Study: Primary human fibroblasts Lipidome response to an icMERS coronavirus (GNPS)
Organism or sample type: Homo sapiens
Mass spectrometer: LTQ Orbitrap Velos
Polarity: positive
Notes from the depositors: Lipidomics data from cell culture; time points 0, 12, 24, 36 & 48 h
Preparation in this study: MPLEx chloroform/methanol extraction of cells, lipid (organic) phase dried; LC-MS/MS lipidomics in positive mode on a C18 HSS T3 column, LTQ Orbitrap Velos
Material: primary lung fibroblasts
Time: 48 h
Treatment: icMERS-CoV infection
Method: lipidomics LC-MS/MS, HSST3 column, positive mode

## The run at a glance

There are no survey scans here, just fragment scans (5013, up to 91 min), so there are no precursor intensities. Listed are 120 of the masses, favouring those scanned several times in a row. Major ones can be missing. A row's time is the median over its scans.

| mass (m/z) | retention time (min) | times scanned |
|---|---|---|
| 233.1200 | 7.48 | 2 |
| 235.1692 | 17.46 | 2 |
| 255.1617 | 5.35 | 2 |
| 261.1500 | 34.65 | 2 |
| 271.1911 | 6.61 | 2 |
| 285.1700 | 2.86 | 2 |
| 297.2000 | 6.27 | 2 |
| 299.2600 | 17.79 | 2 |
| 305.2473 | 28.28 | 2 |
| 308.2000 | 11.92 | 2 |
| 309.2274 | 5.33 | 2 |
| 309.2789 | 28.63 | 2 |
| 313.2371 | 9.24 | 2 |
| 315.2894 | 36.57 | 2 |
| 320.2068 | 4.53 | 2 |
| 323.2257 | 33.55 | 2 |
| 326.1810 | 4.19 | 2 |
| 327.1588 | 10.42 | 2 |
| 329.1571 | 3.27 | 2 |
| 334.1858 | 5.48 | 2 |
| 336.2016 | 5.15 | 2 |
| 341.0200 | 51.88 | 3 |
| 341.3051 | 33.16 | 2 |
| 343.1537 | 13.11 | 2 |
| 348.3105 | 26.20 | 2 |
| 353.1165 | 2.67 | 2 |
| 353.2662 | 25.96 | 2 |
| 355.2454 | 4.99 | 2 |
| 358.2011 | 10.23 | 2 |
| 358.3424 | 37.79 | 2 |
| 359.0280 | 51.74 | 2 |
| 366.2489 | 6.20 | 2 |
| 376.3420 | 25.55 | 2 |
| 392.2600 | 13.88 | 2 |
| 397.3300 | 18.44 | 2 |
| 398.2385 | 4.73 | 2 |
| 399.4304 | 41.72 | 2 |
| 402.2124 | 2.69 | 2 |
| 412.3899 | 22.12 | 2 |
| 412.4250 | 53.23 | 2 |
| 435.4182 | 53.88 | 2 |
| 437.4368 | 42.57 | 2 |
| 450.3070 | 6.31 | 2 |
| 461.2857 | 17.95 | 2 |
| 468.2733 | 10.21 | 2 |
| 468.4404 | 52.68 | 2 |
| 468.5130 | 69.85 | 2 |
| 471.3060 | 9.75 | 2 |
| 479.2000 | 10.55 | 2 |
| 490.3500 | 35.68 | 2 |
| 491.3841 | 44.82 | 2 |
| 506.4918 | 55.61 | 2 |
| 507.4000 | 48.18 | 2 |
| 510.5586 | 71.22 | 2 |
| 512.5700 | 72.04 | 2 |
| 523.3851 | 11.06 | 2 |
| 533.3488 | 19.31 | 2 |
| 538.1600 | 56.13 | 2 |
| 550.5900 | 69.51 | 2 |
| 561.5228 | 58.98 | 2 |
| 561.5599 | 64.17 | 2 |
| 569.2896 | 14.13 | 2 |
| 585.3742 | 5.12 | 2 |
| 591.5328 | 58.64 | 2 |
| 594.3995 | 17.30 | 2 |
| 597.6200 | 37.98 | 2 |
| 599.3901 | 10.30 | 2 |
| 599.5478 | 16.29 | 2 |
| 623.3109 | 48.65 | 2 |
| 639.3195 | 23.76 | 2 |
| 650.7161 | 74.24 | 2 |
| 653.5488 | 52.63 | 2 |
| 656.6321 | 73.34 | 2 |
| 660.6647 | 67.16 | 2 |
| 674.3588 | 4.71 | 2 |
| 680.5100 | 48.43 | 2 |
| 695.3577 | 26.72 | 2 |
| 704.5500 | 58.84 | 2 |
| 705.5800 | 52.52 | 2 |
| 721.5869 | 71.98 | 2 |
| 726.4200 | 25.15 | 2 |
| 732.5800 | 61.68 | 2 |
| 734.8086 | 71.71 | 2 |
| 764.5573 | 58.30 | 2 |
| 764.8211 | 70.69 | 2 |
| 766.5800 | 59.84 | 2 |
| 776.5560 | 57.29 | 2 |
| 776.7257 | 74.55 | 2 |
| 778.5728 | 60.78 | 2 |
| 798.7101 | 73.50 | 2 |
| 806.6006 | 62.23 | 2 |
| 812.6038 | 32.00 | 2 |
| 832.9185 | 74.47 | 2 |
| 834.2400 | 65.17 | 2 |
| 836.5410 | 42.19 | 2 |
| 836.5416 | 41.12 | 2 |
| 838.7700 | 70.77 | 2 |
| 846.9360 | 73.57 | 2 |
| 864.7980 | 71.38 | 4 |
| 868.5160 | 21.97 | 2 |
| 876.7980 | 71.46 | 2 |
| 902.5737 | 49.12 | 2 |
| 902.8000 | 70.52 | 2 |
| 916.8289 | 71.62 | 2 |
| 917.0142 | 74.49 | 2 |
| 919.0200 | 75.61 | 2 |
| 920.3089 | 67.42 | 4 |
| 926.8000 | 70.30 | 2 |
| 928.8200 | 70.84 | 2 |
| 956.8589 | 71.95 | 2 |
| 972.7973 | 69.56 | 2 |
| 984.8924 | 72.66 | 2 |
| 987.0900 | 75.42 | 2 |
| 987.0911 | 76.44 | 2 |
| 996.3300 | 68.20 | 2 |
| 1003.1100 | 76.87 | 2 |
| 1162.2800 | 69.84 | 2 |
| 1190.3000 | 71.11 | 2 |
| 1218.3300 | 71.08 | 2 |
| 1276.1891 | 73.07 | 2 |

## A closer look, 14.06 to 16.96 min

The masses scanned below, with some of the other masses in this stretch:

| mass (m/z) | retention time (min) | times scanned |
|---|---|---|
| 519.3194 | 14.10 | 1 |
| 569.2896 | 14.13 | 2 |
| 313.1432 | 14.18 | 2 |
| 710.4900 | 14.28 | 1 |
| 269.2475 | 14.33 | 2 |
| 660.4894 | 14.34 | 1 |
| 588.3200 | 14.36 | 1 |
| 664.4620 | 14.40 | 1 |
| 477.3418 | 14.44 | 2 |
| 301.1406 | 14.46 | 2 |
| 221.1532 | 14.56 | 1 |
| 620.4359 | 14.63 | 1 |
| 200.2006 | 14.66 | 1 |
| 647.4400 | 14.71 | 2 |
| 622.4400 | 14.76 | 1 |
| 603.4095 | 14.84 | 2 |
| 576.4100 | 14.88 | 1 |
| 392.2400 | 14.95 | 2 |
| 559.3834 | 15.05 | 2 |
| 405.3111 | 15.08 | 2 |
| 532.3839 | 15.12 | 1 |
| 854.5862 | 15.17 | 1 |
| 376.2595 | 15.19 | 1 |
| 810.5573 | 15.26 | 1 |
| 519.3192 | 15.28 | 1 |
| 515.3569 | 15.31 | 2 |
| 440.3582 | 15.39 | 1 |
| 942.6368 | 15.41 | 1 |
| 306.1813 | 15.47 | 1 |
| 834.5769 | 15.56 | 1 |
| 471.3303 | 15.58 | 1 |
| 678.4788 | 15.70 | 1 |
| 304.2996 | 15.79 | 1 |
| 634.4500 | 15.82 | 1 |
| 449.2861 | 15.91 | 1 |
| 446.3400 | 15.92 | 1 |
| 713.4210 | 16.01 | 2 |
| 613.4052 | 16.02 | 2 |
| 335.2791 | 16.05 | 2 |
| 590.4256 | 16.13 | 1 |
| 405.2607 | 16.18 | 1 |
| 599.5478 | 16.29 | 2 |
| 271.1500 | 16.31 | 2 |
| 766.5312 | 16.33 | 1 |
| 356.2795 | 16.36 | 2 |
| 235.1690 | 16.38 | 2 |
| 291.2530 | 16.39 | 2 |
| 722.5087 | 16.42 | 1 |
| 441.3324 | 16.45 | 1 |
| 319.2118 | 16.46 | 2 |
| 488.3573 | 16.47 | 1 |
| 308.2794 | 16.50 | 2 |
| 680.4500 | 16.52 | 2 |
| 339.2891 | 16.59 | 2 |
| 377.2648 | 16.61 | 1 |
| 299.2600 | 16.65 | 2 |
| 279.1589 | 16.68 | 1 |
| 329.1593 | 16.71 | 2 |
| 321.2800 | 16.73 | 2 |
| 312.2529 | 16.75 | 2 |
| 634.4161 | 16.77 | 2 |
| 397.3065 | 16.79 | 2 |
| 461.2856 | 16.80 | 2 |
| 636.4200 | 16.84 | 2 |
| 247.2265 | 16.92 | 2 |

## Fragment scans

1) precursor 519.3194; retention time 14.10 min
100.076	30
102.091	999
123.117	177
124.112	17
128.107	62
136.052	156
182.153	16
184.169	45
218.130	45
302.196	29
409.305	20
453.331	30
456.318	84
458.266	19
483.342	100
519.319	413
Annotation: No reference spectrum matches. Tentative formulas, best first: C25H48N2O7P+ 0.15. Losses from the precursor: HCl to 483.342. Small ions: 123.117 C9H15+.

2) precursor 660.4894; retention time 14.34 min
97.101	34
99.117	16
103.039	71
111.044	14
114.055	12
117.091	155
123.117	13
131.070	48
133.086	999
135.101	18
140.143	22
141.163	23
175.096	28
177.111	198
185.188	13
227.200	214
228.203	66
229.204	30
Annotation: Tentatively CCCCCCCCCCOCCOCCOCCOCCOCCOCCOCCOCCOCCOCCOCCO or a related isomer (C32H66O12, [M+NH4]+). Likely class: Organooxygen compounds.
Ranked candidates for C32H66O12 [M+NH4]+: CCCCCCCCCCOCCOCCOCCOCCOCCOCCOCCOCCOCCOCCOCCO (0.38); CC(C)CCCCCCCOCCOCCOCCOCCOCCOCCOCCOCCOCCOCCOCCO (0.03); something else (0.59)
Peak formulas, by exact mass: 103.039 C4H7O3+; 117.091 C6H13O2+; 131.070 C6H11O3+; 133.086 C6H13O3+; 177.111 C8H17O4+; 227.200 C14H27O2+

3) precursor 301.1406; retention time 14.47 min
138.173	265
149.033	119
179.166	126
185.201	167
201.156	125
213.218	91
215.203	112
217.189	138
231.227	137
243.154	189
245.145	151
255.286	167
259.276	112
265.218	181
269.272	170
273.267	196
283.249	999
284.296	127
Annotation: Ion formula C16H22NaO4+; adduct and structure open. Another ion of the same compound would help confirm this.

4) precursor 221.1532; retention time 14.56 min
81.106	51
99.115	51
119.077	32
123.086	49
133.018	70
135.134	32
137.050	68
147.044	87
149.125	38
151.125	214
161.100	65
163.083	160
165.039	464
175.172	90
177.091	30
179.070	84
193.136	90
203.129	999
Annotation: Ion formula probably C14H21O2+. A better scan would help confirm this. Some main peaks are unassigned, so the spectrum may be mixed.

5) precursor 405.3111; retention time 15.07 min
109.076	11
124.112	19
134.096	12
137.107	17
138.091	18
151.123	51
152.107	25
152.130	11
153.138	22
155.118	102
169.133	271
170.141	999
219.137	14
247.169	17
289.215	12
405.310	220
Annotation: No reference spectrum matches. Tentative formulas, best first: C24H41N2O3+ 0.69. If right, neutral C24H40N2O3, [M+H]+. If C24H41N2O3+: fragment formulas: 169.133 C9H17N2O+, 155.118 C8H15N2O+, 151.123 C9H15N2+.

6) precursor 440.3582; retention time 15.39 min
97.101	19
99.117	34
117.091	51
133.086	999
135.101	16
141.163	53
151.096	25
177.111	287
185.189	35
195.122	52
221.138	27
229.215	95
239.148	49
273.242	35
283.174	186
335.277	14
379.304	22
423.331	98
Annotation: Tentatively CCCCCCCCCCOCCOCCOCCOCCOCCOCCO or a related isomer (C22H46O7, [M+NH4]+). Likely class: Organooxygen compounds.
Ranked candidates for C22H46O7 [M+NH4]+: CCCCCCCCCCOCCOCCOCCOCCOCCOCCO (0.30); CC(C)CCCCCCCOCCOCCOCCOCCOCCOCCO (0.05); something else (0.65)
Peak formulas, by exact mass: 117.091 C6H13O2+; 133.086 C6H13O3+; 141.163 C10H21+; 177.111 C8H17O4+; 195.122 C8H19O5+; 229.215 C14H29O2+; 239.148 C10H23O6+; 283.174 C12H27O7+; 423.331 C22H47O7+ loss of NH3

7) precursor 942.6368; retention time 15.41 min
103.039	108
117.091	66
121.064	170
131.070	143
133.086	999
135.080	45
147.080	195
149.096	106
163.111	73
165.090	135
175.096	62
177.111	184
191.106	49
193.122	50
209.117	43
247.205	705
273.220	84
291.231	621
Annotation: Tentatively CCCCCCCCCc1ccc(OCCOCCOCCOCCOCCOCCOCCOCCOCCOCCOCCOCCOCCOCCOCCOCCO)cc1 or a related isomer (C47H88O17, [M+NH4]+).
Ranked candidates for C47H88O17 [M+NH4]+: CCCCCCCCCc1ccc(OCCOCCOCCOCCOCCOCCOCCOCCOCCOCCOCCOCCOCCOCCOCCOCCO)cc1 (0.19); CCCCCC(C)(CC)c1ccc(OCCOCCOCCOCCOCCOCCOCCOCCOCCOCCOCCOCCOCCOCCOCCOCCO)cc1 (0.05); CCCCCCC(C)(C)c1ccc(OCCOCCOCCOCCOCCOCCOCCOCCOCCOCCOCCOCCOCCOCCOCCOCCO)cc1 (0.04); CCCC(C)(CC(C)C)c1ccc(OCCOCCOCCOCCOCCOCCOCCOCCOCCOCCOCCOCCOCCOCCOCCOCCO)cc1 (0.03); something else (0.69)
Peak formulas, by exact mass: 103.039 C4H7O3+; 117.091 C6H13O2+; 121.064 C8H9O+; 131.070 C6H11O3+; 133.086 C6H13O3+; 135.080 C9H11O+; 147.080 C10H11O+; 149.096 C10H13O+; 163.111 C11H15O+; 165.090 C10H13O2+; 175.096 C8H15O4+; 177.111 C8H17O4+; 191.106 C12H15O2+; 193.122 C12H17O2+; 209.117 C12H17O3+; 247.205 C17H27O+; 273.220 C19H29O+; 291.231 C19H31O2+

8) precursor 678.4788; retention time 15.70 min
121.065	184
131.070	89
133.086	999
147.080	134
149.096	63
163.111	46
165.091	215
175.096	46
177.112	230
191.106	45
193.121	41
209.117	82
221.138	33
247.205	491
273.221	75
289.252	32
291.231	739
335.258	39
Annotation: Tentatively CCCCCCCCCc1ccc(OCCOCCOCCOCCOCCOCCOCCOCCOCCOCCO)cc1 or a related isomer (C35H64O11, [M+NH4]+).
Ranked candidates for C35H64O11 [M+NH4]+: CCCCCCCCCc1ccc(OCCOCCOCCOCCOCCOCCOCCOCCOCCOCCO)cc1 (0.22); CC(C)CC(C)CC(C)c1ccc(OCCOCCOCCOCCOCCOCCOCCOCCOCCOCCO)cc1 (0.06); CCC(C)CCC(CC)c1ccc(OCCOCCOCCOCCOCCOCCOCCOCCOCCOCCO)cc1 (0.06); CCCCCCC(C)(C)c1ccc(OCCOCCOCCOCCOCCOCCOCCOCCOCCOCCO)cc1 (0.04); CC(C)CCCCCCc1ccc(OCCOCCOCCOCCOCCOCCOCCOCCOCCOCCO)cc1 (0.03); something else (0.59)
Peak formulas, by exact mass: 121.065 C8H9O+; 131.070 C6H11O3+; 133.086 C6H13O3+; 147.080 C10H11O+; 149.096 C10H13O+; 163.111 C11H15O+; 165.091 C10H13O2+; 175.096 C8H15O4+; 177.112 C8H17O4+; 191.106 C12H15O2+; 193.121 C12H17O2+; 209.117 C12H17O3+; 247.205 C17H27O+; 273.221 C19H29O+; 291.231 C19H31O2+

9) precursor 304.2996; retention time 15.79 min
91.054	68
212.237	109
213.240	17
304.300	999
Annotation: Tentatively Benzododecinium, CCCCCCCCCCCC[N+](C)(C)Cc1ccccc1 or a related isomer (C21H38N, [M]+).
Peak formulas, by exact mass: 91.054 C7H7+; 212.237 C14H30N+ loss of C7H8; 304.300 C21H38N+ (precursor)

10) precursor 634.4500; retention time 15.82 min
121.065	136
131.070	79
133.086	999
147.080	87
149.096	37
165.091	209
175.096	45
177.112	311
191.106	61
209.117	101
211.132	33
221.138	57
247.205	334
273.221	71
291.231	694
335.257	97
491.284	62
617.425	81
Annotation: [M+NH4]+ of C33H60O10: Nonoxynol-9, CCCCCCCCCc1ccc(OCCOCCOCCOCCOCCOCCOCCOCCOCCO)cc1, or an isomer much like it.
Ranked candidates for C33H60O10 [M+NH4]+: Nonoxynol-9, CCCCCCCCCc1ccc(OCCOCCOCCOCCOCCOCCOCCOCCOCCO)cc1 (0.26); CCC(C)CCC(CC)c1ccc(OCCOCCOCCOCCOCCOCCOCCOCCOCCO)cc1 (0.07); CCC(C)CC(C)(CC)c1ccc(OCCOCCOCCOCCOCCOCCOCCOCCOCCO)cc1 (0.06); CCCCCCC(C)(C)c1ccc(OCCOCCOCCOCCOCCOCCOCCOCCOCCO)cc1 (0.05); something else (0.56)
Peak formulas, by exact mass: 121.065 C8H9O+; 131.070 C6H11O3+; 133.086 C6H13O3+; 147.080 C10H11O+; 165.091 C10H13O2+; 175.096 C8H15O4+; 177.112 C8H17O4+; 191.106 C12H15O2+; 209.117 C12H17O3+; 221.138 C10H21O5+; 247.205 C17H27O+; 273.221 C19H29O+; 291.231 C19H31O2+; 335.257 C21H35O3+; 491.284 C24H43O10+; 617.425 C33H61O10+ loss of NH3

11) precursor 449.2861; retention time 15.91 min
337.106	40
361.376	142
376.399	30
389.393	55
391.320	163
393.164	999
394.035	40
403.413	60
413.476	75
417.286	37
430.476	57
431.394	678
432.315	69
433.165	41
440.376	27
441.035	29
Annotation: Ion formula probably C24H42NaO6+. Another ion of the same compound would help confirm this.

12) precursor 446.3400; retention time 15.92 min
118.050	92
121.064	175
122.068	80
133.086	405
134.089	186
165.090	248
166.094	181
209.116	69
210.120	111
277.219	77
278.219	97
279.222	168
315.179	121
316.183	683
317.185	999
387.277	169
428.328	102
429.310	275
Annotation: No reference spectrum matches. Formula: undetermined. Losses from the precursor: H2O to 428.328. Small ions: 118.050 C4H8NO3+.

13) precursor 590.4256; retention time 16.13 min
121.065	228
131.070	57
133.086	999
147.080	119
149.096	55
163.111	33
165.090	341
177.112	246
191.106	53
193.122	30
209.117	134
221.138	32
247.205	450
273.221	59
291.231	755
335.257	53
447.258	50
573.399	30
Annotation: Tentatively CCCCCCCCCc1ccc(OCCOCCOCCOCCOCCOCCOCCOCCO)cc1 or a related isomer (C31H56O9, [M+NH4]+).
Ranked candidates for C31H56O9 [M+NH4]+: CCCCCCCCCc1ccc(OCCOCCOCCOCCOCCOCCOCCOCCO)cc1 (0.32); CCCCCCC(C)(C)c1ccc(OCCOCCOCCOCCOCCOCCOCCOCCO)cc1 (0.06); CCC(C)CCC(CC)c1ccc(OCCOCCOCCOCCOCCOCCOCCOCCO)cc1 (0.04); CCCCC(CCCC)c1ccc(OCCOCCOCCOCCOCCOCCOCCOCCO)cc1 (0.04); CCCCCC(C)(CC)c1ccc(OCCOCCOCCOCCOCCOCCOCCOCCO)cc1 (0.03); something else (0.51)
Peak formulas, by exact mass: 121.065 C8H9O+; 131.070 C6H11O3+; 147.080 C10H11O+; 149.096 C10H13O+; 165.090 C10H13O2+; 191.106 C12H15O2+; 209.117 C12H17O3+; 247.205 C17H27O+; 273.221 C19H29O+; 291.231 C19H31O2+; 447.258 C22H39O9+

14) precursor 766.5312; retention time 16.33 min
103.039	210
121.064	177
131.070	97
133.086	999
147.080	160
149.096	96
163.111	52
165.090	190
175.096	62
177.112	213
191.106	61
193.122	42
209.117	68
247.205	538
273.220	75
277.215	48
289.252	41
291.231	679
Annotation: Tentatively CCCCCCCCCc1ccc(OCCOCCOCCOCCOCCOCCOCCOCCOCCOCCOCCOCCO)cc1 or a related isomer (C39H72O13, [M+NH4]+). Likely class: Phenol ethers.
Ranked candidates for C39H72O13 [M+NH4]+: CCCCCCCCCc1ccc(OCCOCCOCCOCCOCCOCCOCCOCCOCCOCCOCCOCCO)cc1 (0.20); CCC(C)CCC(CC)c1ccc(OCCOCCOCCOCCOCCOCCOCCOCCOCCOCCOCCOCCO)cc1 (0.04); CCCCCCC(C)(C)c1ccc(OCCOCCOCCOCCOCCOCCOCCOCCOCCOCCOCCOCCO)cc1 (0.03); something else (0.73)
Peak formulas, by exact mass: 103.039 C4H7O3+; 121.064 C8H9O+; 131.070 C6H11O3+; 133.086 C6H13O3+; 147.080 C10H11O+; 149.096 C10H13O+; 163.111 C11H15O+; 165.090 C10H13O2+; 175.096 C8H15O4+; 177.112 C8H17O4+; 191.106 C12H15O2+; 193.122 C12H17O2+; 209.117 C12H17O3+; 247.205 C17H27O+; 273.220 C19H29O+; 277.215 C18H29O2+; 289.252 C20H33O+; 291.231 C19H31O2+

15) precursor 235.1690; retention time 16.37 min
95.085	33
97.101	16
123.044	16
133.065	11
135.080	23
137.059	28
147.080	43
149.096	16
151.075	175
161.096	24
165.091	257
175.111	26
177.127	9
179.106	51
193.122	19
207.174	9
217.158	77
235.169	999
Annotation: Likely formula C15H22O2 ([M+H]+, ion C15H23O2+). Likely class: Organooxygen compounds.
Peak formulas, by exact mass: 95.085 C7H11+; 97.101 C7H13+; 123.044 C7H7O2+; 133.065 C9H9O+; 135.080 C9H11O+; 137.059 C8H9O2+ loss of C7H14; 147.080 C10H11O+ loss of C5H12O; 149.096 C10H13O+ loss of C5H10O; 151.075 C9H11O2+ loss of C6H12; 161.096 C11H13O+ loss of C4H10O; 165.091 C10H13O2+ loss of C5H10; 175.111 C12H15O+ loss of C3H8O; 179.106 C11H15O2+ loss of C4H8; 193.122 C12H17O2+ loss of C3H6; 217.158 C15H21O+ loss of H2O; 235.169 C15H23O2+ (precursor)

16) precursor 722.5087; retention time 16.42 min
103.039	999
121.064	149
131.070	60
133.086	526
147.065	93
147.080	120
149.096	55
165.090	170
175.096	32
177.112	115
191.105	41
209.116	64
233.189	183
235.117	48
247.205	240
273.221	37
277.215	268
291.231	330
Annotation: Tentatively CCCCCCCCCc1ccc(OCCOCCOCCOCCOCCOCCOCCOCCOCCOCCOCCO)cc1 or a related isomer (C37H68O12, [M+NH4]+).
Ranked candidates for C37H68O12 [M+NH4]+: CCCCCCCCCc1ccc(OCCOCCOCCOCCOCCOCCOCCOCCOCCOCCOCCO)cc1 (0.21); CCCCCCC(C)(C)c1ccc(OCCOCCOCCOCCOCCOCCOCCOCCOCCOCCOCCO)cc1 (0.05); CCC(C)CCC(CC)c1ccc(OCCOCCOCCOCCOCCOCCOCCOCCOCCOCCOCCO)cc1 (0.05); CCCCCC(C)(CC)c1ccc(OCCOCCOCCOCCOCCOCCOCCOCCOCCOCCOCCO)cc1 (0.04); something else (0.65)
Peak formulas, by exact mass: 103.039 C4H7O3+; 121.064 C8H9O+; 131.070 C6H11O3+; 133.086 C6H13O3+; 147.065 C6H11O4+; 147.080 C10H11O+; 149.096 C10H13O+; 165.090 C10H13O2+; 177.112 C8H17O4+; 191.105 C12H15O2+; 209.116 C12H17O3+; 233.189 C16H25O+; 235.117 C10H19O6+; 247.205 C17H27O+; 277.215 C18H29O2+; 291.231 C19H31O2+

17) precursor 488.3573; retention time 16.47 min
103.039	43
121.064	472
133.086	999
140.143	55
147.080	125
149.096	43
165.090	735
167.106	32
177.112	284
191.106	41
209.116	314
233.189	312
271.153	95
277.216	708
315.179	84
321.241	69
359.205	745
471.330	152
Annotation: Tentatively CC(C)(C)CC(C)(C)c1ccc(OCCOCCOCCOCCOCCOCCO)cc1 or a related isomer (C26H46O7, [M+NH4]+).
Ranked candidates for C26H46O7 [M+NH4]+: CC(C)(C)CC(C)(C)c1ccc(OCCOCCOCCOCCOCCOCCO)cc1 (0.42); something else (0.58)
Peak formulas, by exact mass: 103.039 C4H7O3+; 121.064 C8H9O+; 147.080 C10H11O+; 149.096 C10H13O+; 165.090 C10H13O2+; 191.106 C12H15O2+; 209.116 C12H17O3+; 233.189 C16H25O+; 271.153 C14H23O5+; 315.179 C16H27O6+; 359.205 C18H31O7+; 471.330 C26H47O7+ loss of NH3

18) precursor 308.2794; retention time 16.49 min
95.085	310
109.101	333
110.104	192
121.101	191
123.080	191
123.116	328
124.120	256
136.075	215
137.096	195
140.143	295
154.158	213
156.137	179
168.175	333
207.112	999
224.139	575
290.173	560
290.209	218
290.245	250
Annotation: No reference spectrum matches. Formula: undetermined. Small ions: 95.085 C7H11+.

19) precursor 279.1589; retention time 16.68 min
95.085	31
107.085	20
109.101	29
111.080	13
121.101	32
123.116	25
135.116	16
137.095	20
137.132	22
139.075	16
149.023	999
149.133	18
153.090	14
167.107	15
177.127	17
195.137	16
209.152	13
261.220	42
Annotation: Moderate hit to Dibutyl phthalate, CCCCOC(=O)c1ccccc1C(=O)OCCCC; C16H22O4 as [M+H]+. The formula is firmer than the structure.
Peak formulas, by exact mass: 95.085 C7H11+; 109.101 C8H13+; 121.101 C9H13+; 123.116 C9H15+; 135.116 C10H15+; 137.095 C9H13O+; 137.132 C10H17+; 149.023 C8H5O3+

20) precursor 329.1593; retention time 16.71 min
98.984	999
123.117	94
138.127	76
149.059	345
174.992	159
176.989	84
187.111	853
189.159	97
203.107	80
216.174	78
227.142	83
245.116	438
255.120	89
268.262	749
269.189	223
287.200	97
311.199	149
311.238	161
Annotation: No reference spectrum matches. Formula: undetermined. Small ions: 138.127 C9H16N+, 123.117 C9H15+.

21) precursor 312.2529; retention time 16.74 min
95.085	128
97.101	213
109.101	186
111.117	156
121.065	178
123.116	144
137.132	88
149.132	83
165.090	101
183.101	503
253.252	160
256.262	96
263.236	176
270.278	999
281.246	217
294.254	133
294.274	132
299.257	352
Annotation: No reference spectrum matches. Formula: undetermined. Small ions: 149.132 C11H17+, 123.116 C9H15+, 111.117 C8H15+, 109.101 C8H13+, 97.101 C7H13+, 95.085 C7H11+.

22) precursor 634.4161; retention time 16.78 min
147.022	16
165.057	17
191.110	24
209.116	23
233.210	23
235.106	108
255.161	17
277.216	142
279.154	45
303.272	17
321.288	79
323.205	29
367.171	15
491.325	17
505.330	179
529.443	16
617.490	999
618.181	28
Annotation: Ion formula C32H60NO11+; adduct and structure open. A better scan would help confirm this. Some main peaks are unassigned, so the spectrum may be mixed.

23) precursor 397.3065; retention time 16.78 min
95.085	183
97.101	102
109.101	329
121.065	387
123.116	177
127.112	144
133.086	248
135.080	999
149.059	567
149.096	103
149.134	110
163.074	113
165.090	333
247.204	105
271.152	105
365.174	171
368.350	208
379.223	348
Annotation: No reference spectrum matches. Tentative formulas, best first: C22H41N2O4+ 0.16. Small ions: 123.116 C9H15+, 109.101 C8H13+, 97.101 C7H13+, 95.085 C7H11+.

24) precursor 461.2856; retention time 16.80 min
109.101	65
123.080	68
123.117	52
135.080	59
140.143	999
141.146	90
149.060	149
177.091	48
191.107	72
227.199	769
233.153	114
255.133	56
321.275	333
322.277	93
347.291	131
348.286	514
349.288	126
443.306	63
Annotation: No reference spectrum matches. Tentative formulas, best first: C22H41N2O8+ 0.15. Small ions: 140.143 C9H18N+, 123.117 C9H15+, 109.101 C8H13+.

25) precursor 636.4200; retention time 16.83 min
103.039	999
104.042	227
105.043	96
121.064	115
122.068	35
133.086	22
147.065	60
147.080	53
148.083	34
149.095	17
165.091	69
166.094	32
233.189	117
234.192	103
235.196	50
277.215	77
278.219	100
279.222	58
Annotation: Likely formula C32H56O11 ([M+NH4]+, ion C32H60NO11+). The selected precursor is its M+2 isotope peak.

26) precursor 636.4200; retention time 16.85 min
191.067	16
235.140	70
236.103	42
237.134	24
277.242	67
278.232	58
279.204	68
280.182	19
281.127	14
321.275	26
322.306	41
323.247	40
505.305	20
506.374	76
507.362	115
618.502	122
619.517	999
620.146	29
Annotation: Ion formula probably C32H60NO11+. The selected precursor is its M+2 isotope peak.

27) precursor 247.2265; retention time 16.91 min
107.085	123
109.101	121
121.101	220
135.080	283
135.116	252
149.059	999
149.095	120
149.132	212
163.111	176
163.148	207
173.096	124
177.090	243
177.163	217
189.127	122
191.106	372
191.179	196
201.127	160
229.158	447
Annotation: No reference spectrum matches. Formula: undetermined.

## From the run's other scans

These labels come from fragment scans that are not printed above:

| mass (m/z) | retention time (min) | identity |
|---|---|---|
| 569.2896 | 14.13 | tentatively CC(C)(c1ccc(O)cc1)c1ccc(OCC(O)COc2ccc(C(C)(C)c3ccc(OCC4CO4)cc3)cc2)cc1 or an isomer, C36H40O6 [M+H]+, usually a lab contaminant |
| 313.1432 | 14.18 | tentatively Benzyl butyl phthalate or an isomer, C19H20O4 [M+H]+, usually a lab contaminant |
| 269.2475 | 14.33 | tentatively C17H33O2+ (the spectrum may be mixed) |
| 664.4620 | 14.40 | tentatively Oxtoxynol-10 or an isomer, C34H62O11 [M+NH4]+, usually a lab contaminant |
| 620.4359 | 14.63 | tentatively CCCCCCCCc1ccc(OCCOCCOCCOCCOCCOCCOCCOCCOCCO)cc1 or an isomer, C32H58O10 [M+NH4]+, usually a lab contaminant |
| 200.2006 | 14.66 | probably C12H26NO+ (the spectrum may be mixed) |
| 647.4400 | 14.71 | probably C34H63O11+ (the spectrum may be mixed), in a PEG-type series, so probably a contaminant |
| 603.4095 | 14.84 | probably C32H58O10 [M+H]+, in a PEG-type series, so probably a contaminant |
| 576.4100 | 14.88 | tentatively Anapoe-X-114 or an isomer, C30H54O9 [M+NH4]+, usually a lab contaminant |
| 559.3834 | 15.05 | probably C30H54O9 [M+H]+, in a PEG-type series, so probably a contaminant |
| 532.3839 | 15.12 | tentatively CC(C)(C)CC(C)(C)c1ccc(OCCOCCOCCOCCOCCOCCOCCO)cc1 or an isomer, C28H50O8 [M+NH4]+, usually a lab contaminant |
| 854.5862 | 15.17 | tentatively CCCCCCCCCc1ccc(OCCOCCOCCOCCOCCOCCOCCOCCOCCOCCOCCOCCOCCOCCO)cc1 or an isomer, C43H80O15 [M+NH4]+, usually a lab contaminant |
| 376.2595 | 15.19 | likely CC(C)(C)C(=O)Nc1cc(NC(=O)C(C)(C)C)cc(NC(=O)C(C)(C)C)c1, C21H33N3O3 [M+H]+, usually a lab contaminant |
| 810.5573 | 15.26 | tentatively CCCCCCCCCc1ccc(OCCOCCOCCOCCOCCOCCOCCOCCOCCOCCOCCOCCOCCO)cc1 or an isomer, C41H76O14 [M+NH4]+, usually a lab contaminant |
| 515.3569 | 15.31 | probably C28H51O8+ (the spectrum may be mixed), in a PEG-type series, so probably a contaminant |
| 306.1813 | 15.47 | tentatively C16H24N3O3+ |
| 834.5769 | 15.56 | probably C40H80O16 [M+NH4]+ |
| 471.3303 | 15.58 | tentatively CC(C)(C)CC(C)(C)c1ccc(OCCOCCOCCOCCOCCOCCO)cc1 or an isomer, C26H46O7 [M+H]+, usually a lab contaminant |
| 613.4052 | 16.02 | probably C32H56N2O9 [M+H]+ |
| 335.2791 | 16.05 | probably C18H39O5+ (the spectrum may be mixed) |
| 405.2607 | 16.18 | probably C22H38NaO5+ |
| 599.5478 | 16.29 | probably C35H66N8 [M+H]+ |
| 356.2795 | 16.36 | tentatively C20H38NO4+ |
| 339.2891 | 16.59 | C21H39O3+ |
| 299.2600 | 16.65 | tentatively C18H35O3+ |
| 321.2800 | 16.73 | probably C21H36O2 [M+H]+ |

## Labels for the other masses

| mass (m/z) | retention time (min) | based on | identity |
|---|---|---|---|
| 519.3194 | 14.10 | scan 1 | no label |
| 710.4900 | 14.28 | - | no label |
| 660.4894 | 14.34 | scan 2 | tentatively CCCCCCCCCCOCCOCCOCCOCCOCCOCCOCCOCCOCCOCCOCCO or an isomer, C32H66O12 [M+NH4]+, usually a lab contaminant |
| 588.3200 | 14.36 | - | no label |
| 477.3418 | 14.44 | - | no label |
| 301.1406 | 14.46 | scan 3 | probably C16H22NaO4+ |
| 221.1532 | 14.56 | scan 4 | tentatively C14H21O2+ (the spectrum may be mixed) |
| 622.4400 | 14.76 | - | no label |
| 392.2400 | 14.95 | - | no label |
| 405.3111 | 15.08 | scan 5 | no label |
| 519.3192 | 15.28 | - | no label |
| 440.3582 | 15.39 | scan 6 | tentatively CCCCCCCCCCOCCOCCOCCOCCOCCOCCO or an isomer, C22H46O7 [M+NH4]+, usually a lab contaminant |
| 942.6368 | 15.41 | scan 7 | tentatively CCCCCCCCCc1ccc(OCCOCCOCCOCCOCCOCCOCCOCCOCCOCCOCCOCCOCCOCCOCCOCCO)cc1 or an isomer, C47H88O17 [M+NH4]+, usually a lab contaminant |
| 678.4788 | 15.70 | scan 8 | tentatively CCCCCCCCCc1ccc(OCCOCCOCCOCCOCCOCCOCCOCCOCCOCCO)cc1 or an isomer, C35H64O11 [M+NH4]+, usually a lab contaminant |
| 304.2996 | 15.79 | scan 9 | tentatively Benzododecinium or an isomer, C21H38N [M]+, usually a lab contaminant |
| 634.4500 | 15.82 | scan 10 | Nonoxynol-9 or an isomer, C33H60O10 [M+NH4]+, usually a lab contaminant |
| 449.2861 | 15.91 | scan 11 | tentatively C24H42NaO6+ |
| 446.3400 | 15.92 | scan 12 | no label |
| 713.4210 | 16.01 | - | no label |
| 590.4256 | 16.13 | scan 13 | tentatively CCCCCCCCCc1ccc(OCCOCCOCCOCCOCCOCCOCCOCCO)cc1 or an isomer, C31H56O9 [M+NH4]+, usually a lab contaminant |
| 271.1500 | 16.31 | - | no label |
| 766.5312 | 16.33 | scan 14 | tentatively CCCCCCCCCc1ccc(OCCOCCOCCOCCOCCOCCOCCOCCOCCOCCOCCOCCO)cc1 or an isomer, C39H72O13 [M+NH4]+, usually a lab contaminant |
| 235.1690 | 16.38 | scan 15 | probably C15H22O2 [M+H]+ |
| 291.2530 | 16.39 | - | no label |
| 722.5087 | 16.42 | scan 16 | tentatively CCCCCCCCCc1ccc(OCCOCCOCCOCCOCCOCCOCCOCCOCCOCCOCCO)cc1 or an isomer, C37H68O12 [M+NH4]+, usually a lab contaminant |
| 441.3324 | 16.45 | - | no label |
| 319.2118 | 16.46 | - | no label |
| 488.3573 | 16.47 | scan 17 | tentatively CC(C)(C)CC(C)(C)c1ccc(OCCOCCOCCOCCOCCOCCO)cc1 or an isomer, C26H46O7 [M+NH4]+, usually a lab contaminant |
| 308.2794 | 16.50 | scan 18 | no label |
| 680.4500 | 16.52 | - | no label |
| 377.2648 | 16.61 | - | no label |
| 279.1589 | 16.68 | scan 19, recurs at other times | tentatively Dibutyl phthalate or an isomer, C16H22O4 [M+H]+, usually a lab contaminant (perhaps background, or a peak's tail) |
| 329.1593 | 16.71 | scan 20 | no label |
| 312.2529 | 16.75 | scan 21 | no label |
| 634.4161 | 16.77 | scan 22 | probably C32H60NO11+ (the spectrum may be mixed) |
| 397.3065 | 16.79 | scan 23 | no label |
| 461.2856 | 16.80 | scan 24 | no label |
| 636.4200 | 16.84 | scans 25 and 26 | perhaps an isotope peak of C32H60NO11+ |
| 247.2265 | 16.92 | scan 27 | no label |